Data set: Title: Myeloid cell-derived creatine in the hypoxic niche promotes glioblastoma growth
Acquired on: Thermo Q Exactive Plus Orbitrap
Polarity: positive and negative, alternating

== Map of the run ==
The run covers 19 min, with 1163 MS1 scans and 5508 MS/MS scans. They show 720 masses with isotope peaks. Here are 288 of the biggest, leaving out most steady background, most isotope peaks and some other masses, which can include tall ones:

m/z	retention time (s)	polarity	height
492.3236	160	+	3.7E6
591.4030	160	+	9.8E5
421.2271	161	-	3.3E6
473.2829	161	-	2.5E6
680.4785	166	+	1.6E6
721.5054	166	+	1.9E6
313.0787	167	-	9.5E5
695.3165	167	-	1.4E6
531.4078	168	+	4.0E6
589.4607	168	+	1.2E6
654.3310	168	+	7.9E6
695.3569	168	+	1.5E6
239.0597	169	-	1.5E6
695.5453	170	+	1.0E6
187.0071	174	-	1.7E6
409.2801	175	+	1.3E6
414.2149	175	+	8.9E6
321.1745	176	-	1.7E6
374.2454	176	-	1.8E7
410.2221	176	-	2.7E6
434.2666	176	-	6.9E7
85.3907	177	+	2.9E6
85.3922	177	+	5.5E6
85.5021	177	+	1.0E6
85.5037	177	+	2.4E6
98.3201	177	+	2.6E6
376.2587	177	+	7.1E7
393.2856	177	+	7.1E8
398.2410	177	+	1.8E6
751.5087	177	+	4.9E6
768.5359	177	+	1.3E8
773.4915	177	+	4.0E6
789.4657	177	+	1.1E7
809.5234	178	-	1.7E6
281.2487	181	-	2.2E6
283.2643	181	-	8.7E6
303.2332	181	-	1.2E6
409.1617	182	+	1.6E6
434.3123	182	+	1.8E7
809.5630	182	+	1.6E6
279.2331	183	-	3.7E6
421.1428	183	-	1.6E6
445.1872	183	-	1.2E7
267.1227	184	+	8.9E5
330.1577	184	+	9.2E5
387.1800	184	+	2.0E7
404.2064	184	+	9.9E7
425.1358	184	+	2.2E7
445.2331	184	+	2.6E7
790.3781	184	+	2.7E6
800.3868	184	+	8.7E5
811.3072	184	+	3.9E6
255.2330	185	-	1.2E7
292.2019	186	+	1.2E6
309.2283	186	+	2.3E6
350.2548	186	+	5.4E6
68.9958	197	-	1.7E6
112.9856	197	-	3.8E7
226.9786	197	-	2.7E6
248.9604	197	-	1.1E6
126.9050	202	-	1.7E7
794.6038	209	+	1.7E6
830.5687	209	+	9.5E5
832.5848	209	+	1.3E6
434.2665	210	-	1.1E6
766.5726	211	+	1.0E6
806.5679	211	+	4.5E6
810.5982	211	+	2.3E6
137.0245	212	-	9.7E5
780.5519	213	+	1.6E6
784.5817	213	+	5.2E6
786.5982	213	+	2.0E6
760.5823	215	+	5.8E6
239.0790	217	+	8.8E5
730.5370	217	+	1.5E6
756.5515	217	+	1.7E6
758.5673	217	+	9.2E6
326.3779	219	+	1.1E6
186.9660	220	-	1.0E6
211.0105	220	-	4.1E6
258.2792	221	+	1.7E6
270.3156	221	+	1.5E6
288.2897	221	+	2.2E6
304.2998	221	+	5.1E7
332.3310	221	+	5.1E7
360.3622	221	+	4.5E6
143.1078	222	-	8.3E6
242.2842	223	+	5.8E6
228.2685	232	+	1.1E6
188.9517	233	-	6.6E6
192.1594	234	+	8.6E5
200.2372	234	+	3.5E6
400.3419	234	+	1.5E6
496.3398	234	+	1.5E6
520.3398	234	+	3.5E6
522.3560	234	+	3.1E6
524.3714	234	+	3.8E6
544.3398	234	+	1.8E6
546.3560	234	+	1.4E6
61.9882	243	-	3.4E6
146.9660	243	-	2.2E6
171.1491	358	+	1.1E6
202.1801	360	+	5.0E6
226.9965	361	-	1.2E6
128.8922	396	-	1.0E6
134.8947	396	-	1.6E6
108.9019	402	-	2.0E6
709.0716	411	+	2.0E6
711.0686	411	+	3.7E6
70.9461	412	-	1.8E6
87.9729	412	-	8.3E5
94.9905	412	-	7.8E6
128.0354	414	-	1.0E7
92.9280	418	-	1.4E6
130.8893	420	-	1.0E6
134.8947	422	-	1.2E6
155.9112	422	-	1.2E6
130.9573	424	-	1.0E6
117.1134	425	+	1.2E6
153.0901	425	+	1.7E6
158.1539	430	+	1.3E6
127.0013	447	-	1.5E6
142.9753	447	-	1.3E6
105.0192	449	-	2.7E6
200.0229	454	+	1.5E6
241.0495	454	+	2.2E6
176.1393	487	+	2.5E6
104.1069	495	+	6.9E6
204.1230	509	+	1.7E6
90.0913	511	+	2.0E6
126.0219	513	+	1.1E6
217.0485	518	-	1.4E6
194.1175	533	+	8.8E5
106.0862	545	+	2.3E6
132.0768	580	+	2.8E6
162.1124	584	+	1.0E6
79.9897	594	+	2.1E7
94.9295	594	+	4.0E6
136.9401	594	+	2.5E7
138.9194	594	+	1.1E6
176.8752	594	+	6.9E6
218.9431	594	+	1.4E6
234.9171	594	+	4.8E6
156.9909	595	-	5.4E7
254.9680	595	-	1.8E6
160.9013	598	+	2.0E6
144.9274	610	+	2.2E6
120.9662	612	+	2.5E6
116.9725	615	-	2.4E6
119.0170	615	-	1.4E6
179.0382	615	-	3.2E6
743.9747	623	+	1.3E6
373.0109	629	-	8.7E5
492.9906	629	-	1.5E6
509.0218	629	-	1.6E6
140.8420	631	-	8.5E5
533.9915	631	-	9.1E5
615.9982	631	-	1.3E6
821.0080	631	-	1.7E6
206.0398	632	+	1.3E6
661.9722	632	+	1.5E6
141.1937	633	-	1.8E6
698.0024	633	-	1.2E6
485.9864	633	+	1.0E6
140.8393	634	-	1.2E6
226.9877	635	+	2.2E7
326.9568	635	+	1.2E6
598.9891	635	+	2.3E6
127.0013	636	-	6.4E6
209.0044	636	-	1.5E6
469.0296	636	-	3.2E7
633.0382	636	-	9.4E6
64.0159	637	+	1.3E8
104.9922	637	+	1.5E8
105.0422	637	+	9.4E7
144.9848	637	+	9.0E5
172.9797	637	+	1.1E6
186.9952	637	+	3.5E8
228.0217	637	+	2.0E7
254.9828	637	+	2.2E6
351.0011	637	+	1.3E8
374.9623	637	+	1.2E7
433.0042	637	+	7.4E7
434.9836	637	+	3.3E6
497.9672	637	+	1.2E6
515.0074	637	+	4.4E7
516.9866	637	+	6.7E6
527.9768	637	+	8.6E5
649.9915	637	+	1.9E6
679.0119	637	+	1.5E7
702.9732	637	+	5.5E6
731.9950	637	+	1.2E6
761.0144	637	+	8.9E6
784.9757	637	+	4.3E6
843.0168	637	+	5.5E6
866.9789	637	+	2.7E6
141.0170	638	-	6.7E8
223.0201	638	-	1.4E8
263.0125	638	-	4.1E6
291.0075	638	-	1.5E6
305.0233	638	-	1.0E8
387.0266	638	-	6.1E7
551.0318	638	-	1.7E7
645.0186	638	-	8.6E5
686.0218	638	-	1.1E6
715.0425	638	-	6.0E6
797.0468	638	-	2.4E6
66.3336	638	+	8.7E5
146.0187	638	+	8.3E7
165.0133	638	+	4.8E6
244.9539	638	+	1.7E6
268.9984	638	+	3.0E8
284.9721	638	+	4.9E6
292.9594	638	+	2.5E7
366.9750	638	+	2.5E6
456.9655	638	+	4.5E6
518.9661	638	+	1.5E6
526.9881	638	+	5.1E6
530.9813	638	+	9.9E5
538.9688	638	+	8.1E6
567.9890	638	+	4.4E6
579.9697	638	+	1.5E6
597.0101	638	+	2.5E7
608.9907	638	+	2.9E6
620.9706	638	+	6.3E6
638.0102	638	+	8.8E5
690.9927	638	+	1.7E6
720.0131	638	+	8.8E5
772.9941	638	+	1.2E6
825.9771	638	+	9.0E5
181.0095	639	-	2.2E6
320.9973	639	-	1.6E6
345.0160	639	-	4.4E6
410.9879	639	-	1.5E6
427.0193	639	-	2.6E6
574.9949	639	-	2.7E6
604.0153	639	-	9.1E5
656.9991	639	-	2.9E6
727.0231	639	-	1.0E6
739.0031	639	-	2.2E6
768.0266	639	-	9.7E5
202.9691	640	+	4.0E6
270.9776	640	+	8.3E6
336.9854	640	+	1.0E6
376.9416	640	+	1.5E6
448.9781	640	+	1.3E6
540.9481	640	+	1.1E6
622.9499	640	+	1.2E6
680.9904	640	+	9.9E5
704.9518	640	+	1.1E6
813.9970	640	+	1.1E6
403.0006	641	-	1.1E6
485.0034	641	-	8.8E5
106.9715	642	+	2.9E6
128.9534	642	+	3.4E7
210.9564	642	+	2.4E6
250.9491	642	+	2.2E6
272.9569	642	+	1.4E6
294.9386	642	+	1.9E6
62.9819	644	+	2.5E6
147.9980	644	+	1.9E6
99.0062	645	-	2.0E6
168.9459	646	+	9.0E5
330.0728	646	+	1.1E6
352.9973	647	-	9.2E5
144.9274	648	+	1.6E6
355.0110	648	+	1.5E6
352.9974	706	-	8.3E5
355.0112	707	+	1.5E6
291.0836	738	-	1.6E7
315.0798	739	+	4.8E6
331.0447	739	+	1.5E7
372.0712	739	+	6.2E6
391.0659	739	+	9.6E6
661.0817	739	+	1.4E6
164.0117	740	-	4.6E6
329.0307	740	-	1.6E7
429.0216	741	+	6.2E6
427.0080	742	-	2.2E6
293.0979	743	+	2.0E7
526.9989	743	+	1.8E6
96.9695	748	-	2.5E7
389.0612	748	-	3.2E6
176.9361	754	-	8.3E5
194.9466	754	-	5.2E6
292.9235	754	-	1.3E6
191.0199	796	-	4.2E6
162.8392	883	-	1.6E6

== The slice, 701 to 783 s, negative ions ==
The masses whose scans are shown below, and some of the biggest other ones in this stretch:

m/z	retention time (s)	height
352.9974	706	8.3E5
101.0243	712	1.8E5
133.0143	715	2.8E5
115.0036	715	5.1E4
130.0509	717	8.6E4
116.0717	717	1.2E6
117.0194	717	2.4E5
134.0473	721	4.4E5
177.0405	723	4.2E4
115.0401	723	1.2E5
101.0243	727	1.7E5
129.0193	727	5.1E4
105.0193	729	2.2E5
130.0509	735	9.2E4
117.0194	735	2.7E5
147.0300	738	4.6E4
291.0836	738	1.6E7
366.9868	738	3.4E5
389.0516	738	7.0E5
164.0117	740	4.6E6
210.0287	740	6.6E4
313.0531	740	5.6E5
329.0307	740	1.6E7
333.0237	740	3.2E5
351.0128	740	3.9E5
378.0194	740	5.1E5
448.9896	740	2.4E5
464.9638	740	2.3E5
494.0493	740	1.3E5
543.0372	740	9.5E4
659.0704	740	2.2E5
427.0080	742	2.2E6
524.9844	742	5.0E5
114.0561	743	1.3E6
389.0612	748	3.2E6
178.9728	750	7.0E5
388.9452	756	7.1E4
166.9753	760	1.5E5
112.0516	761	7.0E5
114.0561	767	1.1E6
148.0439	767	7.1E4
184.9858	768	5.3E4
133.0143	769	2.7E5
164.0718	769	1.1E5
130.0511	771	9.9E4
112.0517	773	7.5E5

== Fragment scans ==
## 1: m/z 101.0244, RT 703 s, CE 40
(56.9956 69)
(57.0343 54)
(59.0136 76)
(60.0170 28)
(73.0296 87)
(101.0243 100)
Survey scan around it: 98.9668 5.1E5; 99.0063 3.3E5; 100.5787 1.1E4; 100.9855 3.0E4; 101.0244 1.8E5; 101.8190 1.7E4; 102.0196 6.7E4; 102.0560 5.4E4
C4H5O3-; most likely C4H6O3 as [M-H]-. No structure assigned. (p = 0.99).
Annotated peaks: 57.0343 C3H5O- | 59.0136 C2H3O2- | 73.0296 C3H5O2- | 101.0243 C4H5O3- precursor

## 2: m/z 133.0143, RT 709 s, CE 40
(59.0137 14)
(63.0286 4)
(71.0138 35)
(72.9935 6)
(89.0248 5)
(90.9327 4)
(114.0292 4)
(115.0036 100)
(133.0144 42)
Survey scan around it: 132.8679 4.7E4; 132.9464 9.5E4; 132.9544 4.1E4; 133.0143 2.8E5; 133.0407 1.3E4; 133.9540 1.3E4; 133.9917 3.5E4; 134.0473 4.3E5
The ion is C4H5O5-. (p = 1.00).
Annotated peaks: 59.0137 C2H3O2- | 71.0138 C3H3O2- | 72.9935 C2HO3- | 89.0248 C3H5O3- | 115.0036 C4H3O4- | 133.0144 C4H5O5- precursor

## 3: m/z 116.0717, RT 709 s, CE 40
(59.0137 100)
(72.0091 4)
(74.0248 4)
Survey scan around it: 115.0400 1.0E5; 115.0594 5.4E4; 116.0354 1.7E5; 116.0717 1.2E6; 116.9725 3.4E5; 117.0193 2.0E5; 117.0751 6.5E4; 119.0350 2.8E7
The ion is C5H10NO2-. (p = 1.00).
Annotated peaks: 59.0137 C2H3O2-

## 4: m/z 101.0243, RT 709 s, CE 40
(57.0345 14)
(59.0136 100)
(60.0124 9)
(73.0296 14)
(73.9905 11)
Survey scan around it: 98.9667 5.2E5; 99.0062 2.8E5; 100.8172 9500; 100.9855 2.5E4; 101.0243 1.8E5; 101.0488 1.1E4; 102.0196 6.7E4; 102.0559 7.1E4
C4H5O3-; most likely C4H6O3 as [M-H]-. No structure assigned. (p = 0.97).
Annotated peaks: 57.0345 C3H5O- | 59.0136 C2H3O2- | 73.0296 C3H5O2-
Structure candidates for C4H6O3 [M-H]-, most likely first: Acetic anhydride, CC(=O)OC(C)=O (0.20) | 3,4-dihydroxybut-3-en-2-one, CC(=O)C(O)=CO (0.17) | Methyl pyruvate, COC(=O)C(C)=O (0.04) | not listed (0.59)

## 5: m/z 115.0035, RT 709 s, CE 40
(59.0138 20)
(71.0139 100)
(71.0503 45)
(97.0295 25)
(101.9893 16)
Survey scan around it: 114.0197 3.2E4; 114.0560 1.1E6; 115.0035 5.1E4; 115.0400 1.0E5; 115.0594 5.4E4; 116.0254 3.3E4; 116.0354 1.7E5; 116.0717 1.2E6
The ion is C4H3O4-. This ion alone may not settle the call. (p = 0.98).
Annotated peaks: 59.0138 C2H3O2- | 71.0139 C3H3O2-

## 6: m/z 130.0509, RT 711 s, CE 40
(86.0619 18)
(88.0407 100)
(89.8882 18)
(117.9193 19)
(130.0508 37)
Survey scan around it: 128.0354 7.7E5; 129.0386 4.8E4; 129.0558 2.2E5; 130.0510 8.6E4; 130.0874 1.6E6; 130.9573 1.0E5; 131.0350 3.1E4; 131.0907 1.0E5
C5H8NO3-; most likely C5H9NO3 as [M-H]-. No structure assigned. (p = 0.91). Likely class: Carboxylic acids and derivatives.
Annotated peaks: 86.0619 C4H8NO- | 88.0407 C3H6NO2- | 130.0508 C5H8NO3- precursor
Structure candidates for C5H9NO3 [M-H]-, most likely first: N-acetylalanine, CC(=O)NC(C)C(=O)O (0.36) | N-Acetyl-beta-alanine, CC(=O)NCCC(=O)O (0.12) | 2-(1-hydroxyethenylamino)propanoic acid, C=C(O)NC(C)C(=O)O (0.11) | 2-[acetyl(methyl)amino]acetic acid, CC(=O)N(C)CC(=O)O (0.07) | not listed (0.34)

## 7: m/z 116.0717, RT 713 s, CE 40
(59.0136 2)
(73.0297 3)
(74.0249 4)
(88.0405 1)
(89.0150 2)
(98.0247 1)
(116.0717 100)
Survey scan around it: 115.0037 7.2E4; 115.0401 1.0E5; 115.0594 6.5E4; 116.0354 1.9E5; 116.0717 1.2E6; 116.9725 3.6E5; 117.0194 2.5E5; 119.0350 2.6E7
The ion is C5H10NO2-. (p = 1.00). Likely class: Carboxylic acids and derivatives.
Annotated peaks: 59.0136 C2H3O2- | 73.0297 C3H5O2- | 74.0249 C2H4NO2- | 88.0405 C3H6NO2- | 116.0717 C5H10NO2- precursor

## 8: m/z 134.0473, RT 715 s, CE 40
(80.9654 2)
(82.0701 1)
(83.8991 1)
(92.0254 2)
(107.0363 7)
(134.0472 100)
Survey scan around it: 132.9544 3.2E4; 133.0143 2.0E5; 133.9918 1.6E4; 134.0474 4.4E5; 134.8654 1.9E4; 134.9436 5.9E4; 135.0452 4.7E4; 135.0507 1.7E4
The ion is C5H4N5-. (p = 1.00).
Annotated peaks: 92.0254 C4H2N3- | 107.0363 C4H3N4- | 134.0472 C5H4N5- precursor

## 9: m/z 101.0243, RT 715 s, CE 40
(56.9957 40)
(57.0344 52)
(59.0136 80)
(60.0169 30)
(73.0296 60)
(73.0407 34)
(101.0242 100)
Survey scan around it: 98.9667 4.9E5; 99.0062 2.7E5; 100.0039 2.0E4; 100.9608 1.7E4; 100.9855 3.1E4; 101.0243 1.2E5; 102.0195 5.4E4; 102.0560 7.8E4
C4H5O3-; most likely C4H6O3 as [M-H]-. No structure assigned. (p = 0.98).
Annotated peaks: 57.0344 C3H5O- | 59.0136 C2H3O2- | 73.0296 C3H5O2- | 101.0242 C4H5O3- precursor

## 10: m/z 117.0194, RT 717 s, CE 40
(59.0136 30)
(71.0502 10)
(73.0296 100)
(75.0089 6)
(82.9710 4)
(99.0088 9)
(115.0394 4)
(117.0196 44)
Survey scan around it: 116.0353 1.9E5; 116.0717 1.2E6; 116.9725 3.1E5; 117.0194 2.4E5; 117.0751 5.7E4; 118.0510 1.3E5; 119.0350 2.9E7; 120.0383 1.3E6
The ion is C4H5O4-. (p = 1.00).
Annotated peaks: 59.0136 C2H3O2- | 73.0296 C3H5O2- | 75.0089 C2H3O3- | 99.0088 C4H3O3- | 117.0196 C4H5O4- precursor

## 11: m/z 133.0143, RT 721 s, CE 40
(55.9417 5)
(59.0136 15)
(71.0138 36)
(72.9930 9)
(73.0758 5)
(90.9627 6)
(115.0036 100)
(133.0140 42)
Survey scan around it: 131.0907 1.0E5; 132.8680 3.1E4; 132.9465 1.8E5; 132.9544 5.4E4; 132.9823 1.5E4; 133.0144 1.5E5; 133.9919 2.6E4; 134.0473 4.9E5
The ion is C4H5O5-. (p = 1.00).
Annotated peaks: 59.0136 C2H3O2- | 71.0138 C3H3O2- | 72.9930 C2HO3- | 115.0036 C4H3O4- | 133.0140 C4H5O5- precursor

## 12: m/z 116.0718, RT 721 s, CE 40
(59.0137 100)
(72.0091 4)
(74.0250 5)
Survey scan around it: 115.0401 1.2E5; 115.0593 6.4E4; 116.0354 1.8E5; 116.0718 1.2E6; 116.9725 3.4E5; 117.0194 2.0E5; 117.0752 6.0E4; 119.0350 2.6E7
The ion is C5H10NO2-. (p = 1.00).
Annotated peaks: 59.0137 C2H3O2- | 74.0250 C2H4NO2-

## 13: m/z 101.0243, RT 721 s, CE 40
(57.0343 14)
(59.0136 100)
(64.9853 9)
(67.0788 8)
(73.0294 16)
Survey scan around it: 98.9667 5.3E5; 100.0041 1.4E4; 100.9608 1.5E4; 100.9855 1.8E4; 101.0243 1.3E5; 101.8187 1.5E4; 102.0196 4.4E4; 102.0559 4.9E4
C4H5O3-; most likely C4H6O3 as [M-H]-. No structure assigned. (p = 0.98).
Annotated peaks: 57.0343 C3H5O- | 59.0136 C2H3O2- | 73.0294 C3H5O2-
Structure candidates for C4H6O3 [M-H]-, most likely first: Acetic anhydride, CC(=O)OC(C)=O (0.20) | 3,4-dihydroxybut-3-en-2-one, CC(=O)C(O)=CO (0.17) | Methyl pyruvate, COC(=O)C(C)=O (0.04) | not listed (0.59)

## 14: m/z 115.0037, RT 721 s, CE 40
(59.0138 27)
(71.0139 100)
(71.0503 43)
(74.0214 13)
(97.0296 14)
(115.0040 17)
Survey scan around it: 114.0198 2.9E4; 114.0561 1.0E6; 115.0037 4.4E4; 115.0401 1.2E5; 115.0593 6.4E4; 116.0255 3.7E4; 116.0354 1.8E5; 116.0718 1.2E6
The ion is C4H3O4-. (p = 1.00).
Annotated peaks: 59.0138 C2H3O2- | 71.0139 C3H3O2- | 115.0040 C4H3O4- precursor

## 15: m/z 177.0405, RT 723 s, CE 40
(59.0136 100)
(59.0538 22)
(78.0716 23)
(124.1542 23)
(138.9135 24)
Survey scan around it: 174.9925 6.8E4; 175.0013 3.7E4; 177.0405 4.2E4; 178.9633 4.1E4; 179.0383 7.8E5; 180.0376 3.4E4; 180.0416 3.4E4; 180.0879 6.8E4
The ion is C6H9O6-. (p = 0.94).
Annotated peaks: 59.0136 C2H3O2-

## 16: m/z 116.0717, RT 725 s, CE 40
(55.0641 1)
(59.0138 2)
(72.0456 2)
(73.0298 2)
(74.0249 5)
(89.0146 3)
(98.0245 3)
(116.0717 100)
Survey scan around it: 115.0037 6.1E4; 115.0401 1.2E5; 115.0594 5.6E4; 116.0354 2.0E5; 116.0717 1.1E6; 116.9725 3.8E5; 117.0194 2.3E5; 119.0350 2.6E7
The ion is C5H10NO2-. (p = 1.00). Likely class: Carboxylic acids and derivatives.
Annotated peaks: 59.0138 C2H3O2- | 72.0456 C3H6NO- | 73.0298 C3H5O2- | 74.0249 C2H4NO2- | 116.0717 C5H10NO2- precursor

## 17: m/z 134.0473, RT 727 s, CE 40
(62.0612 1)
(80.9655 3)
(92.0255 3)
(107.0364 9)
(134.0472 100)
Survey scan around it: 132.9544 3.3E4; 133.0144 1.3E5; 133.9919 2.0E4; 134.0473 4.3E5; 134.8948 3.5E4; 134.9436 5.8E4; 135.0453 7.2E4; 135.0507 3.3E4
The ion is C5H4N5-. (p = 1.00).
Annotated peaks: 92.0255 C4H2N3- | 107.0364 C4H3N4- | 134.0472 C5H4N5- precursor

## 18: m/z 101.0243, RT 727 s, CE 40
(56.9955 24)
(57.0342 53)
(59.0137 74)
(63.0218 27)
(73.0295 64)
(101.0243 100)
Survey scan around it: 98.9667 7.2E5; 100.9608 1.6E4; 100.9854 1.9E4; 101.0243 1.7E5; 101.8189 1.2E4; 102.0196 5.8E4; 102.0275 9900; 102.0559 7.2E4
C4H5O3-; most likely C4H6O3 as [M-H]-. No structure assigned. (p = 0.95).
Annotated peaks: 57.0342 C3H5O- | 59.0137 C2H3O2- | 73.0295 C3H5O2- | 101.0243 C4H5O3- precursor
Structure candidates for C4H6O3 [M-H]-, most likely first: Acetic anhydride, CC(=O)OC(C)=O (0.20) | 3,4-dihydroxybut-3-en-2-one, CC(=O)C(O)=CO (0.17) | Methyl pyruvate, COC(=O)C(C)=O (0.04) | not listed (0.59)

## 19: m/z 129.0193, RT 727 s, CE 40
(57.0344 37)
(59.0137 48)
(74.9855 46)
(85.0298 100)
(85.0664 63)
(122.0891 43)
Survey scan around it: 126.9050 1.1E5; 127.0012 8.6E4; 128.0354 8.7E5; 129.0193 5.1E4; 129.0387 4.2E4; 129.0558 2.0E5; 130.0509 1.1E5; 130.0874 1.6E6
C5H5O4-; most likely C5H6O4 as [M-H]-. No structure assigned. (p = 0.94).
Annotated peaks: 57.0344 C3H5O- | 59.0137 C2H3O2- | 85.0298 C4H5O2-
Structure candidates for C5H6O4 [M-H]-, most likely first: Itaconic acid, C=C(CC(=O)O)C(=O)O (0.23) | Acetylpyruvic acid, CC(=O)CC(=O)C(=O)O (0.09) | 3-hydroxy-3-methyloxolane-2,5-dione, CC1(O)CC(=O)OC1=O (0.04) | O=C1CCC(C(=O)O)O1 (0.04) | not listed (0.60)

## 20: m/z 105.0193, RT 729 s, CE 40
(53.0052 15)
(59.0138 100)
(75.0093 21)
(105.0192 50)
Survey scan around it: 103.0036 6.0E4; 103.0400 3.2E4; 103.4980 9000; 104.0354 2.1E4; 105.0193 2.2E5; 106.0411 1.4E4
The ion is C3H5O4-. (p = 1.00).
Annotated peaks: 59.0138 C2H3O2- | 75.0093 C2H3O3- | 105.0192 C3H5O4- precursor

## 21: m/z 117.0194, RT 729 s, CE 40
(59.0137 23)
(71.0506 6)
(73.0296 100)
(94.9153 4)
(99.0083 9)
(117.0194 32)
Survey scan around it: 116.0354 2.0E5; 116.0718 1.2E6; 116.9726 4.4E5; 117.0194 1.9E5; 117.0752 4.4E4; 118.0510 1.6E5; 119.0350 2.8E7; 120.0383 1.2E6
The ion is C4H5O4-. (p = 1.00).
Annotated peaks: 59.0137 C2H3O2- | 73.0296 C3H5O2- | 99.0083 C4H3O3- | 117.0194 C4H5O4- precursor

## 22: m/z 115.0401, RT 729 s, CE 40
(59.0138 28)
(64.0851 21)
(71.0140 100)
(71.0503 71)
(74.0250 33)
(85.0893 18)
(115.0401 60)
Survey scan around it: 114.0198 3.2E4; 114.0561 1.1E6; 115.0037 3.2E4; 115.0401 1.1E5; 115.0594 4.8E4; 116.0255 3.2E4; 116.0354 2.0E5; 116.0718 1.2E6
C5H7O3-; most likely C5H8O3 as [M-H]-. No structure assigned. (p = 0.96).
Annotated peaks: 59.0138 C2H3O2- | 71.0140 C3H3O2- | 71.0503 C4H7O- | 115.0401 C5H7O3- precursor
Structure candidates for C5H8O3 [M-H]-, most likely first: 5-oxopentanoate, O=CCCCC(=O)O (0.22) | not listed (0.78)

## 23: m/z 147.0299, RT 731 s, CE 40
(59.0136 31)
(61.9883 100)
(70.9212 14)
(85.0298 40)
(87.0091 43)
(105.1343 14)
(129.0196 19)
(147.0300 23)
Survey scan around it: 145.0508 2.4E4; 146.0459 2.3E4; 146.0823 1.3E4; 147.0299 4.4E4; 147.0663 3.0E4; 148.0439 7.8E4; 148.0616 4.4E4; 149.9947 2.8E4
The ion is C5H7O5-. This scan alone may not settle the call. (p = 0.98).
Annotated peaks: 59.0136 C2H3O2- | 85.0298 C4H5O2- | 87.0091 C3H3O3- | 129.0196 C5H5O4- | 147.0300 C5H7O5- precursor

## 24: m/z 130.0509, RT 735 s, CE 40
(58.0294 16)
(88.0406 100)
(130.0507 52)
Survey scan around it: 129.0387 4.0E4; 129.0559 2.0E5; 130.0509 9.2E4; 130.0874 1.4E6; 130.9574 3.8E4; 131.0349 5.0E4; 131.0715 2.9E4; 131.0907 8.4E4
[M-H]- of C5H9NO3; a weak lead is N-acetylalanine, CC(=O)NC(C)C(=O)O or something close to it. (p = 0.51) Likely class: Carboxylic acids and derivatives. The spectrum may be mixed.
Annotated peaks: 58.0294 C2H4NO- | 88.0406 C3H6NO2- | 130.0507 C5H8NO3- precursor
Structure candidates for C5H9NO3 [M-H]-, most likely first: N-acetylalanine, CC(=O)NC(C)C(=O)O (0.26) | N-Acetyl-beta-alanine, CC(=O)NCCC(=O)O (0.17) | not listed (0.57)

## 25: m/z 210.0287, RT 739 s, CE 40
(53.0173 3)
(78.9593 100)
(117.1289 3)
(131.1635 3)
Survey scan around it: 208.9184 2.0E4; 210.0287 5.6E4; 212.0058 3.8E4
C4H9N3O5P-; most likely C4H10N3O5P as [M-H]-. No structure assigned. (p = 0.81).
Annotated peaks: 78.9593 O3P-
Structure candidates for C4H10N3O5P [M-H]-, most likely first: Phosphocreatine, CN(CC(=O)O)C(=N)NP(=O)(O)O (0.41) | 3-[[amino-(phosphonoamino)methylidene]amino]propanoic acid, NC(=NCCC(=O)O)NP(=O)(O)O (0.03) | not listed (0.56)

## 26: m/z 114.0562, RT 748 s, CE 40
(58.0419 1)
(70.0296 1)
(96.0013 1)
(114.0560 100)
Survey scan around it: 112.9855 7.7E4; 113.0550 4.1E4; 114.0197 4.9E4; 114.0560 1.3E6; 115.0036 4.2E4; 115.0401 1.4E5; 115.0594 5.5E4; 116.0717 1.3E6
C5H8NO2-; most likely C5H9NO2 as [M-H]-. No structure assigned. This scan alone may not settle the call. (p = 0.83).
Annotated peaks: 70.0296 C3H4NO- | 114.0560 C5H8NO2- precursor
Structure candidates for C5H9NO2 [M-H]-, most likely first: N-Allylglycine, C=CCNCC(=O)O (0.06) | N-hydroxycyclobutanecarboxamide, O=C(NO)C1CCC1 (0.04) | Pleurocybellaziridin, CC1(C)NC1C(=O)O (0.04) | not listed (0.86)

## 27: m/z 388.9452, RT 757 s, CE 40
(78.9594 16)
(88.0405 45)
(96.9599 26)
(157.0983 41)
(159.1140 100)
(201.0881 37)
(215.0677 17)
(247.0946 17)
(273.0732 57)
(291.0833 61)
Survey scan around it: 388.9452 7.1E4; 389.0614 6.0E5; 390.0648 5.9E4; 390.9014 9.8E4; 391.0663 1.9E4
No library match. No confident formula. Low-mass fragments fit 159.1140 C7H15N2O2-, 157.0983 C7H13N2O2-, 88.0405 C3H6NO2-. The spectrum may be mixed.

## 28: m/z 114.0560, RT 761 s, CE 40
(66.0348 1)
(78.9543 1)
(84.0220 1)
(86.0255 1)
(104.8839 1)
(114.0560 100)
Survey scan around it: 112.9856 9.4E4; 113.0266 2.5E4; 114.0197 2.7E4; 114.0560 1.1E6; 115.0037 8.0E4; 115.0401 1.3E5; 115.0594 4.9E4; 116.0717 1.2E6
C5H8NO2-; most likely C5H9NO2 as [M-H]-. No structure assigned. (p = 0.86).
Annotated peaks: 66.0348 C4H4N- | 86.0255 C3H4NO2- | 114.0560 C5H8NO2- precursor
Structure candidates for C5H9NO2 [M-H]-, most likely first: N-Allylglycine, C=CCNCC(=O)O (0.06) | N-hydroxycyclobutanecarboxamide, O=C(NO)C1CCC1 (0.04) | not listed (0.90)

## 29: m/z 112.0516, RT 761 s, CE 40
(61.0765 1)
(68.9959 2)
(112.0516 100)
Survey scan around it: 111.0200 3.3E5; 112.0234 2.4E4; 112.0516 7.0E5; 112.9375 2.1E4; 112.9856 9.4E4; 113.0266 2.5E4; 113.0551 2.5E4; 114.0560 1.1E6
Best ion formula, uncertain: C4H6N3O-. This scan alone may not settle the call.

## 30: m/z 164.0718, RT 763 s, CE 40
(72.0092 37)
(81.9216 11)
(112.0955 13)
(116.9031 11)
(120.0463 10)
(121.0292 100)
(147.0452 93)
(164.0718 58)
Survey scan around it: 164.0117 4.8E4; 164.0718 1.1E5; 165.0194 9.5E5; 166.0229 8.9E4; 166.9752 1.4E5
Tentatively Phenylalanine, NC(Cc1ccccc1)C(=O)O (C9H11NO2, [M-H]-). (p = 0.54).
Annotated peaks: 72.0092 C2H2NO2- | 120.0463 C7H6NO- | 121.0292 C7H5O2- | 147.0452 C9H7O2- | 164.0718 C9H10NO2- precursor
Structure candidates for C9H11NO2 [M-H]-, most likely first: Phenylalanine, NC(Cc1ccccc1)C(=O)O (0.54) | not listed (0.46)

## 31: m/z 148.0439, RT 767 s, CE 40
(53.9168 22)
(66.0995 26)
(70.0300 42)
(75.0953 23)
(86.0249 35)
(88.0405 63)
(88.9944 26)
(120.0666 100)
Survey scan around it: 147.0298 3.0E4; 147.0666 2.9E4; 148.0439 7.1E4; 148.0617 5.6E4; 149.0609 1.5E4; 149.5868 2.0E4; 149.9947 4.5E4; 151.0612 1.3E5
The ion is C5H10NO2S-. Much of the strong signal is not assigned to this ion.

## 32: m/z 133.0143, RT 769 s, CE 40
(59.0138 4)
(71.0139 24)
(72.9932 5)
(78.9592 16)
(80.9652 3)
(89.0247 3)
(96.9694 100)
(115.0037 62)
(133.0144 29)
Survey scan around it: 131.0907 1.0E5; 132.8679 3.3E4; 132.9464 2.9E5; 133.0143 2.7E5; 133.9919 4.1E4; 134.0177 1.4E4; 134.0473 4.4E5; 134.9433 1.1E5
The ion is C4H5O5-. The spectrum may be mixed.

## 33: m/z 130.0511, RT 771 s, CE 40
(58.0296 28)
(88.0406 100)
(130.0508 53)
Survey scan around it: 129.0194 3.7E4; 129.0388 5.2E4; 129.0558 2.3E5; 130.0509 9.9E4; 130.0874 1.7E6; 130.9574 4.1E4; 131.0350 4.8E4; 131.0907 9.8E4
[M-H]- of C5H9NO3; a weak lead is N-acetylalanine, CC(=O)NC(C)C(=O)O or something close to it. (p = 0.51) Likely class: Carboxylic acids and derivatives. The spectrum may be mixed.
Annotated peaks: 58.0296 C2H4NO- | 88.0406 C3H6NO2- | 130.0508 C5H8NO3- precursor
Structure candidates for C5H9NO3 [M-H]-, most likely first: N-acetylalanine, CC(=O)NC(C)C(=O)O (0.26) | N-Acetyl-beta-alanine, CC(=O)NCCC(=O)O (0.17) | not listed (0.57)

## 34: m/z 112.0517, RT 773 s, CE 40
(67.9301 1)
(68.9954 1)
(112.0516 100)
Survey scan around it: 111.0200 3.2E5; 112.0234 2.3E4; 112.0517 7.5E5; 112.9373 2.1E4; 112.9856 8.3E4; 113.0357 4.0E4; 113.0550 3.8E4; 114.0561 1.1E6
Best ion formula, uncertain: C4H6N3O-. This scan alone may not settle the call.

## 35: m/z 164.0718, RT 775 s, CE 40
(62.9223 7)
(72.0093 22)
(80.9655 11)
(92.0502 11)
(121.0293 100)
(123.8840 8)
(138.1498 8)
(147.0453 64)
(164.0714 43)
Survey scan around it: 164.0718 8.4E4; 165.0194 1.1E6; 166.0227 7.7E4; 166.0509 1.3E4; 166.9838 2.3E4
Tentatively Phenylalanine, NC(Cc1ccccc1)C(=O)O (C9H11NO2, [M-H]-). (p = 0.54).
Annotated peaks: 72.0093 C2H2NO2- | 92.0502 C6H6N- | 121.0293 C7H5O2- | 147.0453 C9H7O2- | 164.0714 C9H10NO2- precursor
Structure candidates for C9H11NO2 [M-H]-, most likely first: Phenylalanine, NC(Cc1ccccc1)C(=O)O (0.54) | not listed (0.46)

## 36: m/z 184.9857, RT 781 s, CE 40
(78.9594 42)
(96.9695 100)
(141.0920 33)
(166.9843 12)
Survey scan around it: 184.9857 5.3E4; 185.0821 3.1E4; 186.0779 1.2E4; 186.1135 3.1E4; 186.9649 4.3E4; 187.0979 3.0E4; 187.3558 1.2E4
Reads as inorganic or metal-containing ion. (p = 0.80)

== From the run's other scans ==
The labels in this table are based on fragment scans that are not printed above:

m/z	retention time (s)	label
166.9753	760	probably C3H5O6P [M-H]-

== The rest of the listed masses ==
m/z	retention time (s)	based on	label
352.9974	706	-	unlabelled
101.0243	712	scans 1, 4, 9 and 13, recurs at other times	probably C4H6O3 [M-H]- (perhaps background, or a peak's tail)
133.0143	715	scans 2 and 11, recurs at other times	C4H5O5- (perhaps background, or a peak's tail)
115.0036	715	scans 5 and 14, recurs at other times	probably C4H3O4- (perhaps background, or a peak's tail)
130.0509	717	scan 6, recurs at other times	probably C5H9NO3 [M-H]- (perhaps background, or a peak's tail)
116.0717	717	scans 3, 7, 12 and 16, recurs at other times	C5H10NO2- (perhaps background, or a peak's tail)
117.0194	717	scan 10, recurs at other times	C4H5O4- (perhaps background, or a peak's tail)
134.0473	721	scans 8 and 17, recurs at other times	C5H4N5- (perhaps background, or a peak's tail)
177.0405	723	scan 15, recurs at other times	C6H9O6- (perhaps background, or a peak's tail)
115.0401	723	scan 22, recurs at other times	probably C5H8O3 [M-H]- (perhaps background, or a peak's tail)
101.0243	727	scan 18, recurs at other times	probably C4H6O3 [M-H]- (perhaps background, or a peak's tail)
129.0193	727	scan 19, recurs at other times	probably C5H6O4 [M-H]- (perhaps background, or a peak's tail)
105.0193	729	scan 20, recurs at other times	C3H5O4- (perhaps background, or a peak's tail)
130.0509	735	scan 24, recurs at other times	tentatively N-acetylalanine or an isomer, C5H9NO3 [M-H]- (the spectrum may be mixed) (perhaps background, or a peak's tail)
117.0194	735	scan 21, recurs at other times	C4H5O4- (perhaps background, or a peak's tail)
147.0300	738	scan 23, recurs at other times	probably C5H7O5- (perhaps background, or a peak's tail)
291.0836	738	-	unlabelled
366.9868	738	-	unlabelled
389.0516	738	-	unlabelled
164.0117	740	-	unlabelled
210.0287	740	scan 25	probably C4H10N3O5P [M-H]-
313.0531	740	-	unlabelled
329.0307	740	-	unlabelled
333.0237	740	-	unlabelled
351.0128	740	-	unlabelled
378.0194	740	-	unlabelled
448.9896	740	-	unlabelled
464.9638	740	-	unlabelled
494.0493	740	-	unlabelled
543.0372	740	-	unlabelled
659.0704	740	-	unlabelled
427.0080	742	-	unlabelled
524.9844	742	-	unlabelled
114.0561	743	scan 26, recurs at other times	probably C5H9NO2 [M-H]- (perhaps background, or a peak's tail)
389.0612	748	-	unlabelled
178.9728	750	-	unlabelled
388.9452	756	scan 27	unlabelled
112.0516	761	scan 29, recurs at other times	tentatively C4H6N3O- (perhaps background, or a peak's tail)
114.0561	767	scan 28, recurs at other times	probably C5H9NO2 [M-H]- (perhaps background, or a peak's tail)
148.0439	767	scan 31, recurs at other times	probably C5H10NO2S- (the spectrum may be mixed) (perhaps background, or a peak's tail)
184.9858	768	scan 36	probably an inorganic or metal-containing ion
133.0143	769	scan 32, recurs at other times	probably C4H5O5- (the spectrum may be mixed) (perhaps background, or a peak's tail)
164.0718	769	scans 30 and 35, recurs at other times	tentatively Phenylalanine, C9H11NO2 [M-H]- (perhaps background, or a peak's tail)
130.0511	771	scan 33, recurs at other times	tentatively N-acetylalanine or an isomer, C5H9NO3 [M-H]- (the spectrum may be mixed) (perhaps background, or a peak's tail)
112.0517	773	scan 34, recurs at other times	tentatively C4H6N3O- (perhaps background, or a peak's tail)